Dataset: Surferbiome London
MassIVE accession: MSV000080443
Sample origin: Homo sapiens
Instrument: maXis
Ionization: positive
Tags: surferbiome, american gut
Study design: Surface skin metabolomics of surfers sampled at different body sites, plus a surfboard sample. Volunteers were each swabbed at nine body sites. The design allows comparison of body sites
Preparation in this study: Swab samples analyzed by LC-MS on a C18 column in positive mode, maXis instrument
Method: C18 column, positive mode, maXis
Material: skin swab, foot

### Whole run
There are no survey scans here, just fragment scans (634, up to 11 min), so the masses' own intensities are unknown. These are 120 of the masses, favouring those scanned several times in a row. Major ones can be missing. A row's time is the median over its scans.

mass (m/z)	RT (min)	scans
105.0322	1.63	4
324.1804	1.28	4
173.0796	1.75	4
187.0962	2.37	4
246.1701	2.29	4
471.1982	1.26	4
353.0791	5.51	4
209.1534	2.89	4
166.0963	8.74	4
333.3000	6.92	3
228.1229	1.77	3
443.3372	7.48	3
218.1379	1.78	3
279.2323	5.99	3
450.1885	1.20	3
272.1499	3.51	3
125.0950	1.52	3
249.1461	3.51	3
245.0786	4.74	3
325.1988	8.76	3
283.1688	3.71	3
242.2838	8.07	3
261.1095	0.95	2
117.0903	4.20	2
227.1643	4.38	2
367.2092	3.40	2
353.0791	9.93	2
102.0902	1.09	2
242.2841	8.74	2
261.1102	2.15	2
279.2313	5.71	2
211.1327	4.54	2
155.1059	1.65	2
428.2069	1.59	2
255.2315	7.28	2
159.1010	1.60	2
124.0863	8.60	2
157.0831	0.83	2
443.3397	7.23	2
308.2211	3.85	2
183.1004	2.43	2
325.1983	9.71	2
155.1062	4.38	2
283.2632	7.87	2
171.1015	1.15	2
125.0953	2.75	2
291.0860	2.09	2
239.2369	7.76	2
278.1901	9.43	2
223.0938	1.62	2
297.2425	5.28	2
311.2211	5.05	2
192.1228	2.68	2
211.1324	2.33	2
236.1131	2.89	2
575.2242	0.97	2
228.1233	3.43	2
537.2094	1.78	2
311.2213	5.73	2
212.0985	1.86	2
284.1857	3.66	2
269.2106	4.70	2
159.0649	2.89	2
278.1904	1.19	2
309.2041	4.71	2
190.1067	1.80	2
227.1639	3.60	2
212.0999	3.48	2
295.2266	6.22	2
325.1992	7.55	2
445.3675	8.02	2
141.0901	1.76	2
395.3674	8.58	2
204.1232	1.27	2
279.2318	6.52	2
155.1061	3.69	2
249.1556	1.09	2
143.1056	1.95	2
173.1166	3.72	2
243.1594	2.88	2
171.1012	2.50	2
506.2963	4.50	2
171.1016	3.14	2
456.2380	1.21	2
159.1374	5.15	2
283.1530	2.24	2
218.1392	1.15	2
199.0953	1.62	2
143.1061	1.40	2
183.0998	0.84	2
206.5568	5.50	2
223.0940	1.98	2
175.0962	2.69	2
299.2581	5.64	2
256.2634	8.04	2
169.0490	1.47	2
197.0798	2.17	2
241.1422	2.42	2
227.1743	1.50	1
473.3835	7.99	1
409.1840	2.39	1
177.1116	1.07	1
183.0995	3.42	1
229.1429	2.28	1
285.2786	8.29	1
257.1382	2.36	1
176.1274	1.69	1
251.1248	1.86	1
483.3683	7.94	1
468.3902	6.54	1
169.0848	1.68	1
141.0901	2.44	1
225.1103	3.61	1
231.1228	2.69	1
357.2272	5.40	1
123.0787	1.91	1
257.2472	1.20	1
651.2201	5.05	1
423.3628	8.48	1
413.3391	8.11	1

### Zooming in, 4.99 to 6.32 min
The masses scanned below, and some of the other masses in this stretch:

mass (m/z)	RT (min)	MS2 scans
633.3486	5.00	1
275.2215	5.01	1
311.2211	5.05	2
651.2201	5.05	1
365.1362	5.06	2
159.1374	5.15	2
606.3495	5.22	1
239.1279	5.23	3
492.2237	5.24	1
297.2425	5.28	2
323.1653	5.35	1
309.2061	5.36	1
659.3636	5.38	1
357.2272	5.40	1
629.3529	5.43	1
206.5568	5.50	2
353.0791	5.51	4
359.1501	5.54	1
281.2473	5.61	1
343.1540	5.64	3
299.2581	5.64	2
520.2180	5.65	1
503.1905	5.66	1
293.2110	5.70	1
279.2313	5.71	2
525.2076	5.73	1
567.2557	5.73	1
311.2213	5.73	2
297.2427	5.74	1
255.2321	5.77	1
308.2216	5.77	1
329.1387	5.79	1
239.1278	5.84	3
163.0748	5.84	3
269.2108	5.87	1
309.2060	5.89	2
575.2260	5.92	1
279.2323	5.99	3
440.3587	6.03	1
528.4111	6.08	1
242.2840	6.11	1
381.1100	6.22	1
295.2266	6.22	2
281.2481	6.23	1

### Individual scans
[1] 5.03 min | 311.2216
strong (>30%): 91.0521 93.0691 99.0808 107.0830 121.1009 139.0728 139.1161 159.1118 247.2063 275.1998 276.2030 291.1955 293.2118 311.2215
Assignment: Likely formula C18H30O4 ([M+H]+, ion C18H31O4+).

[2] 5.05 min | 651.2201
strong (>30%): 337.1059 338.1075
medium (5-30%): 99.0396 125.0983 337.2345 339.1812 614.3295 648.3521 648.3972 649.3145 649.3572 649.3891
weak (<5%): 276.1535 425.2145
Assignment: Tentative composition C36H36NaO10+. Confidence 0.57.
Peaks: 337.1059 C20H17O5+

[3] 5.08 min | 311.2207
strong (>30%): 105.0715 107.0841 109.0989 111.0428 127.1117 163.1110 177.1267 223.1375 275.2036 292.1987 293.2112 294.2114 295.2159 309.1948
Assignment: Ion formula C18H31O4+; adduct and structure open. A better scan would help confirm this. Much of the strong signal is not assigned to this ion.

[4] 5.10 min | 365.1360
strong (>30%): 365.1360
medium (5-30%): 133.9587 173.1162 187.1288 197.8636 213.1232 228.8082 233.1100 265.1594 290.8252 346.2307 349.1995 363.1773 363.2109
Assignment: Tentative composition C20H22NaO5+.

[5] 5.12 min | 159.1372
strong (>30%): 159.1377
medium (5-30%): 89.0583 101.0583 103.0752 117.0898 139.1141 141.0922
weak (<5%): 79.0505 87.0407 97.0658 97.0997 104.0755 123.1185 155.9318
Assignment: Tentative composition C9H19O2+. A better scan would help confirm this.

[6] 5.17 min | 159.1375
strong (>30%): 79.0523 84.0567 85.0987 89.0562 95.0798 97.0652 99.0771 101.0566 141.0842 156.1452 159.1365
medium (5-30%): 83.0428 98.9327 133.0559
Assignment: Tentative composition C9H19O2+. A better scan would help confirm this. Much of the strong signal is not assigned to this ion.

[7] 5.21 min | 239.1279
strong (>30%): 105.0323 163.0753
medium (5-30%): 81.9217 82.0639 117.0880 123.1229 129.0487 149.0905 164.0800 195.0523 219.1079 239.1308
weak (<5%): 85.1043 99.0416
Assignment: Likely formula C13H18O4 ([M+H]+, ion C13H19O4+). A better scan would help confirm this. Confidence 0.86.
Structure candidates for C13H18O4 [M+H]+, most likely first: 1-(2-hydroxypropoxy)propan-2-yl benzoate, CC(O)COCC(C)OC(=O)c1ccccc1, p=0.35; 1-(1-hydroxypropan-2-yloxy)propan-2-yl benzoate, CC(CO)OCC(C)OC(=O)c1ccccc1, p=0.10; other, p=0.55
Peaks: 163.0753 C10H11O2+; 105.0323 C7H5O+

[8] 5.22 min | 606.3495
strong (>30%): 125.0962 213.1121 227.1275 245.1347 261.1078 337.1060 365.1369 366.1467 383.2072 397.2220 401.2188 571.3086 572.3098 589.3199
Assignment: Ion formula C29H52NO12+; adduct and structure open. A better scan would help confirm this.

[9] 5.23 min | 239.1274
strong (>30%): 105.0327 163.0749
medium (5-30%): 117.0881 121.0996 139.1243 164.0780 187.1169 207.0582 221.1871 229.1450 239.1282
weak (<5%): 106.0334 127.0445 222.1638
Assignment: Likely formula C13H18O4 ([M+H]+, ion C13H19O4+). A better scan would help confirm this. Confidence 0.82.
Structure candidates for C13H18O4 [M+H]+, most likely first: 1-(2-hydroxypropoxy)propan-2-yl benzoate, CC(O)COCC(C)OC(=O)c1ccccc1, p=0.31; 1-(1-hydroxypropan-2-yloxy)propan-2-yl benzoate, CC(CO)OCC(C)OC(=O)c1ccccc1, p=0.10; other, p=0.59
Peaks: 239.1282 C13H19O4+ precursor; 163.0749 C10H11O2+; 105.0327 C7H5O+

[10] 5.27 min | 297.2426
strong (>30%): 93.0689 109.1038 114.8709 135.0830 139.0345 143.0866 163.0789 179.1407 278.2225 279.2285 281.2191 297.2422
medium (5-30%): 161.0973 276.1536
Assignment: Tentative composition C18H33O3+. Much of the strong signal is not assigned to this ion.

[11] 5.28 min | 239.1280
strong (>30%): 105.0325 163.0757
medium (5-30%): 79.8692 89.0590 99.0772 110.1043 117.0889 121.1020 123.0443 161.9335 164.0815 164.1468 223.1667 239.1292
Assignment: Likely formula C13H18O4 ([M+H]+, ion C13H19O4+). Confidence 0.88.
Structure candidates for C13H18O4 [M+H]+, most likely first: 1-(2-hydroxypropoxy)propan-2-yl benzoate, CC(O)COCC(C)OC(=O)c1ccccc1, p=0.38; 1-(1-hydroxypropan-2-yloxy)propan-2-yl benzoate, CC(CO)OCC(C)OC(=O)c1ccccc1, p=0.13; other, p=0.49
Peaks: 239.1292 C13H19O4+ precursor; 163.0757 C10H11O2+; 123.0443 C7H7O2+; 105.0325 C7H5O+; 89.0590 C4H9O2+

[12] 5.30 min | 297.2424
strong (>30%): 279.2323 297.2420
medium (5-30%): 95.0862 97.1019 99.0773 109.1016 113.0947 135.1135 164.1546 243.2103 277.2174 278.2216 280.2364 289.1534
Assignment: Ion formula C18H33O3+; adduct and structure open.

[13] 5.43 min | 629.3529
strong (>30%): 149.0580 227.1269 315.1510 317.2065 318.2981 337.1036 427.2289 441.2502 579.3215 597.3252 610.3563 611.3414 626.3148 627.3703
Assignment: Formula C32H43F3N8O2 ([M+H]+), rings plus double bonds: 14. No structure assigned.
Peaks: 611.3414 C32H42F3N8O+; 610.3563 C32H44F2N8O2+•; 597.3252 C31H40F3N8O+; 579.3215 C32H41F2N6O2+; 337.1036 C21H15F2O2+; 227.1269 C13H15N4+

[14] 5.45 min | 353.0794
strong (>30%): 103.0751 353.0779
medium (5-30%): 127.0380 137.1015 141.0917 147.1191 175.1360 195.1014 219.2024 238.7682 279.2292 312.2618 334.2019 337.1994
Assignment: Low-mass fragments fit 103.0751 C5H11O2+.

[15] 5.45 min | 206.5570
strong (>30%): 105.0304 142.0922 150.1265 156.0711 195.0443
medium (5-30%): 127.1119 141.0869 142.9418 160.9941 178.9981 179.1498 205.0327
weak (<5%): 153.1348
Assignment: No annotation.

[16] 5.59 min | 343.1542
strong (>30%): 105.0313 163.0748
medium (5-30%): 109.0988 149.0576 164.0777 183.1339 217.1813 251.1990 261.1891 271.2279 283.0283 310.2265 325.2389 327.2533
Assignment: [M+H]+ of C20H22O5; a weak lead is Di(propylene glycol) dibenzoate, CC(COCC(C)OC(=O)c1ccccc1)OC(=O)c1ccccc1 or something close to it. Much of the strong signal is not assigned to this ion.

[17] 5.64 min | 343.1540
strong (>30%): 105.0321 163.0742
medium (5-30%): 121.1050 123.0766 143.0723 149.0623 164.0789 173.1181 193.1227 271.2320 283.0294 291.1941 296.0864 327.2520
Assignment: [M+H]+ of C20H22O5; probably Di(propylene glycol) dibenzoate, CC(COCC(C)OC(=O)c1ccccc1)OC(=O)c1ccccc1 or a near isomer. Confidence 0.74.
Structure candidates for C20H22O5 [M+H]+, most likely first: Di(propylene glycol) dibenzoate, CC(COCC(C)OC(=O)c1ccccc1)OC(=O)c1ccccc1, p=0.43; 3-(3-benzoyloxypropoxy)propyl benzoate, O=C(OCCCOCCCOC(=O)c1ccccc1)c1ccccc1, p=0.07; 2-(2-benzoyloxypropoxy)propyl benzoate, CC(COC(=O)c1ccccc1)OCC(C)OC(=O)c1ccccc1, p=0.07; other, p=0.43
Peaks: 193.1227 C12H17O2+; 163.0742 C10H11O2+; 105.0321 C7H5O+

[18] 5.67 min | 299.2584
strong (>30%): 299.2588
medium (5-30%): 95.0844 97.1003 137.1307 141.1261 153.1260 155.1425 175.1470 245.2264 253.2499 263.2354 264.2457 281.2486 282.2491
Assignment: Ion formula C18H35O3+; adduct and structure open. A better scan would help confirm this.

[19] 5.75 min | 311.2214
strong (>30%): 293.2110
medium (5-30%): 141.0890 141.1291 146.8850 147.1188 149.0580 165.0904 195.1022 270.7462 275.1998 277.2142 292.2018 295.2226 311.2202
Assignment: Likely formula C18H30O4 ([M+H]+, ion C18H31O4+).

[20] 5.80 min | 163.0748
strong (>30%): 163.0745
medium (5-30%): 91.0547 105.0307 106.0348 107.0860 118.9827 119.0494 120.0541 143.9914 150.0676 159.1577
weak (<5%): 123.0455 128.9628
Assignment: Ion formula C10H11O2+; adduct and structure open. A better scan would help confirm this.

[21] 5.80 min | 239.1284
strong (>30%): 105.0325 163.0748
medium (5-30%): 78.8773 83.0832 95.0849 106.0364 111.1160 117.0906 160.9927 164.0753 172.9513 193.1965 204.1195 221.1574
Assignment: Likely formula C13H18O4 ([M+H]+, ion C13H19O4+). Confidence 0.82.
Structure candidates for C13H18O4 [M+H]+, most likely first: 1-(2-hydroxypropoxy)propan-2-yl benzoate, CC(O)COCC(C)OC(=O)c1ccccc1, p=0.37; 1-(1-hydroxypropan-2-yloxy)propan-2-yl benzoate, CC(CO)OCC(C)OC(=O)c1ccccc1, p=0.09; other, p=0.54
Peaks: 163.0748 C10H11O2+; 117.0906 C6H13O2+; 111.1160 C8H15+; 105.0325 C7H5O+; 95.0849 C7H11+

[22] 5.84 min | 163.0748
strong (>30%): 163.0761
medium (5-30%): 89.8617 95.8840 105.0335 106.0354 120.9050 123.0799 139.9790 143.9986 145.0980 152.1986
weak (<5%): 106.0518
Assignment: Ion formula C10H11O2+; adduct and structure open. A better scan would help confirm this.

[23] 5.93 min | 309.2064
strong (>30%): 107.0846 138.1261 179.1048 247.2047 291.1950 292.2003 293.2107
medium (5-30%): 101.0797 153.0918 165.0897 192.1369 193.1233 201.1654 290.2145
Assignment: Ion formula C18H29O4+; adduct and structure open.

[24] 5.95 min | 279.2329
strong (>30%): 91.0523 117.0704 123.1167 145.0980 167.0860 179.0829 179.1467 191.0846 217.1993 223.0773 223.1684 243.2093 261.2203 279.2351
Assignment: A weak lead: FA 18:3, C18H30O2, [M+H]+. Much of the strong signal is not assigned to this ion.

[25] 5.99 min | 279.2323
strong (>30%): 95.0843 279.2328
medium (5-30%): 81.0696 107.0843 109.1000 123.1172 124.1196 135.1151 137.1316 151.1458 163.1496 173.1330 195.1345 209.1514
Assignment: Tentative formulas, best first: C18H31O2+ 0.90. Assuming C18H31O2+: fragments: 137.1316 C10H17+, 123.1172 C9H15+, 109.1000 C8H13+, 107.0843 C8H11+, 95.0843 C7H11+, 81.0696 C6H9+.

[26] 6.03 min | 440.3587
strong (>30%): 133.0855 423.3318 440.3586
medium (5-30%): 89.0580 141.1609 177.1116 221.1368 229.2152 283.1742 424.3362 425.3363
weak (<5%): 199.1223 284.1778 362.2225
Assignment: [M+NH4]+ of C22H46O7; a weak lead is CCCCCCCCCCOCCOCCOCCOCCOCCOCCO or something close to it. Confidence 0.60.
Peaks: 440.3586 C22H50NO7+ precursor; 423.3318 C22H47O7+; 283.1742 C12H27O7+; 229.2152 C14H29O2+; 221.1368 C10H21O5+; 177.1116 C8H17O4+; 133.0855 C6H13O3+

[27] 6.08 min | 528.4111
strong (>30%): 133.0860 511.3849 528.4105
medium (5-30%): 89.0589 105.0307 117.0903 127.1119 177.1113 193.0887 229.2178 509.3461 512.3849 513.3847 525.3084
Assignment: [M+NH4]+ of C26H54O9; probably CCCCCCCCCCOCCOCCOCCOCCOCCOCCOCCOCCO or a near isomer. Confidence 0.73.
Peaks: 528.4105 C26H58NO9+ precursor; 511.3849 C26H55O9+; 177.1113 C8H17O4+; 133.0860 C6H13O3+; 127.1119 C8H15O+; 117.0903 C6H13O2+; 89.0589 C4H9O2+

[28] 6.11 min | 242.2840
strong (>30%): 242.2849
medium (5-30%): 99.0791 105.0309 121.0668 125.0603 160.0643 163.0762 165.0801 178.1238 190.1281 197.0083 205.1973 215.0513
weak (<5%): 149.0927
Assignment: Tentative composition C16H36N+.

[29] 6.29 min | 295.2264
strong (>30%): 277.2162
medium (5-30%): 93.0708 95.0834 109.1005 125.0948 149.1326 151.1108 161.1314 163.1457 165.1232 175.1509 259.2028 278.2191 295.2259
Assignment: Ion formula C18H31O3+; adduct and structure open. Confidence 1.00.
Peaks: 295.2259 C18H31O3+ precursor; 277.2162 C18H29O2+; 161.1314 C12H17+; 151.1108 C10H15O+; 149.1326 C11H17+; 125.0948 C8H13O+; 109.1005 C8H13+

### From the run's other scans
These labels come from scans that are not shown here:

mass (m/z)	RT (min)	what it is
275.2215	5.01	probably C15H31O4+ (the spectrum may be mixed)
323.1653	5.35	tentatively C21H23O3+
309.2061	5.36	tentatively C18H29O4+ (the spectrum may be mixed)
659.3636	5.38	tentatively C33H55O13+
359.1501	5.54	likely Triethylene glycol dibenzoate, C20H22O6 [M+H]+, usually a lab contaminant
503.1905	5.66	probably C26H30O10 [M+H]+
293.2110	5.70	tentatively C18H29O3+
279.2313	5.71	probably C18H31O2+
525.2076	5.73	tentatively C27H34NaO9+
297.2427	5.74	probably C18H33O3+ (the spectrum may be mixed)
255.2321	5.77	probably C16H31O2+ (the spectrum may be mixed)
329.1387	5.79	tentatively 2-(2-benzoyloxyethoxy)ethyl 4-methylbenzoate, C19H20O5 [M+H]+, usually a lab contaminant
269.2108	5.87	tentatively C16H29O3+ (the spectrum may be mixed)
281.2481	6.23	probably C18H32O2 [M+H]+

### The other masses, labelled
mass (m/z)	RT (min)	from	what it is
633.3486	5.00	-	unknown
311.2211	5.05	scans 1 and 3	probably C18H30O4 [M+H]+
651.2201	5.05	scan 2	tentatively C36H36NaO10+
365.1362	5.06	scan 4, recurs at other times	tentatively C20H22NaO5+ (perhaps background, or a peak's tail)
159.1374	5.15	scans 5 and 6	tentatively C9H19O2+
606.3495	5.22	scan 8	probably C29H52NO12+
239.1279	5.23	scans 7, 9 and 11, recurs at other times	probably C13H18O4 [M+H]+ (perhaps background, or a peak's tail)
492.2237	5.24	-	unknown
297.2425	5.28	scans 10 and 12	tentatively C18H33O3+ (the spectrum may be mixed)
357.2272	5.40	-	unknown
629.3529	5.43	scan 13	probably C32H43F3N8O2 [M+H]+
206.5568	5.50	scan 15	unknown
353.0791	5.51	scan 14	unknown
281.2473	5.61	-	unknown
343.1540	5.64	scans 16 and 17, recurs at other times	likely Di(propylene glycol) dibenzoate or an isomer, C20H22O5 [M+H]+, usually a lab contaminant (perhaps background, or a peak's tail)
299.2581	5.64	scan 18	probably C18H35O3+
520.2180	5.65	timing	probably [M+NH4]+ of the molecule that gives 503.1905 (C26H30O10)
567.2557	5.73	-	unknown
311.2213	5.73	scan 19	probably C18H30O4 [M+H]+
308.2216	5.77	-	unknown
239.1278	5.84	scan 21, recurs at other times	probably C13H18O4 [M+H]+ (perhaps background, or a peak's tail)
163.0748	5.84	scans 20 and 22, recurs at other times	probably C10H11O2+ (perhaps background, or a peak's tail)
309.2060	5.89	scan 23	probably C18H29O4+
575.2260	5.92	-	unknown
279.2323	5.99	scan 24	tentatively FA 18:3, C18H30O2 [M+H]+ (the spectrum may be mixed)
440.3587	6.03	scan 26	tentatively CCCCCCCCCCOCCOCCOCCOCCOCCOCCO or an isomer, C22H46O7 [M+NH4]+, usually a lab contaminant
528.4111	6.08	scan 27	likely CCCCCCCCCCOCCOCCOCCOCCOCCOCCOCCOCCO or an isomer, C26H54O9 [M+NH4]+, usually a lab contaminant
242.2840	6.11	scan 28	tentatively C16H36N+
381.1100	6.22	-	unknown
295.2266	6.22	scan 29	C18H31O3+

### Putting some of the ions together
- At 5.66 min, 2 masses probably come from one molecule, C26H30O10: 503.1905 [M+H]+ and 520.2180 [M+NH4]+.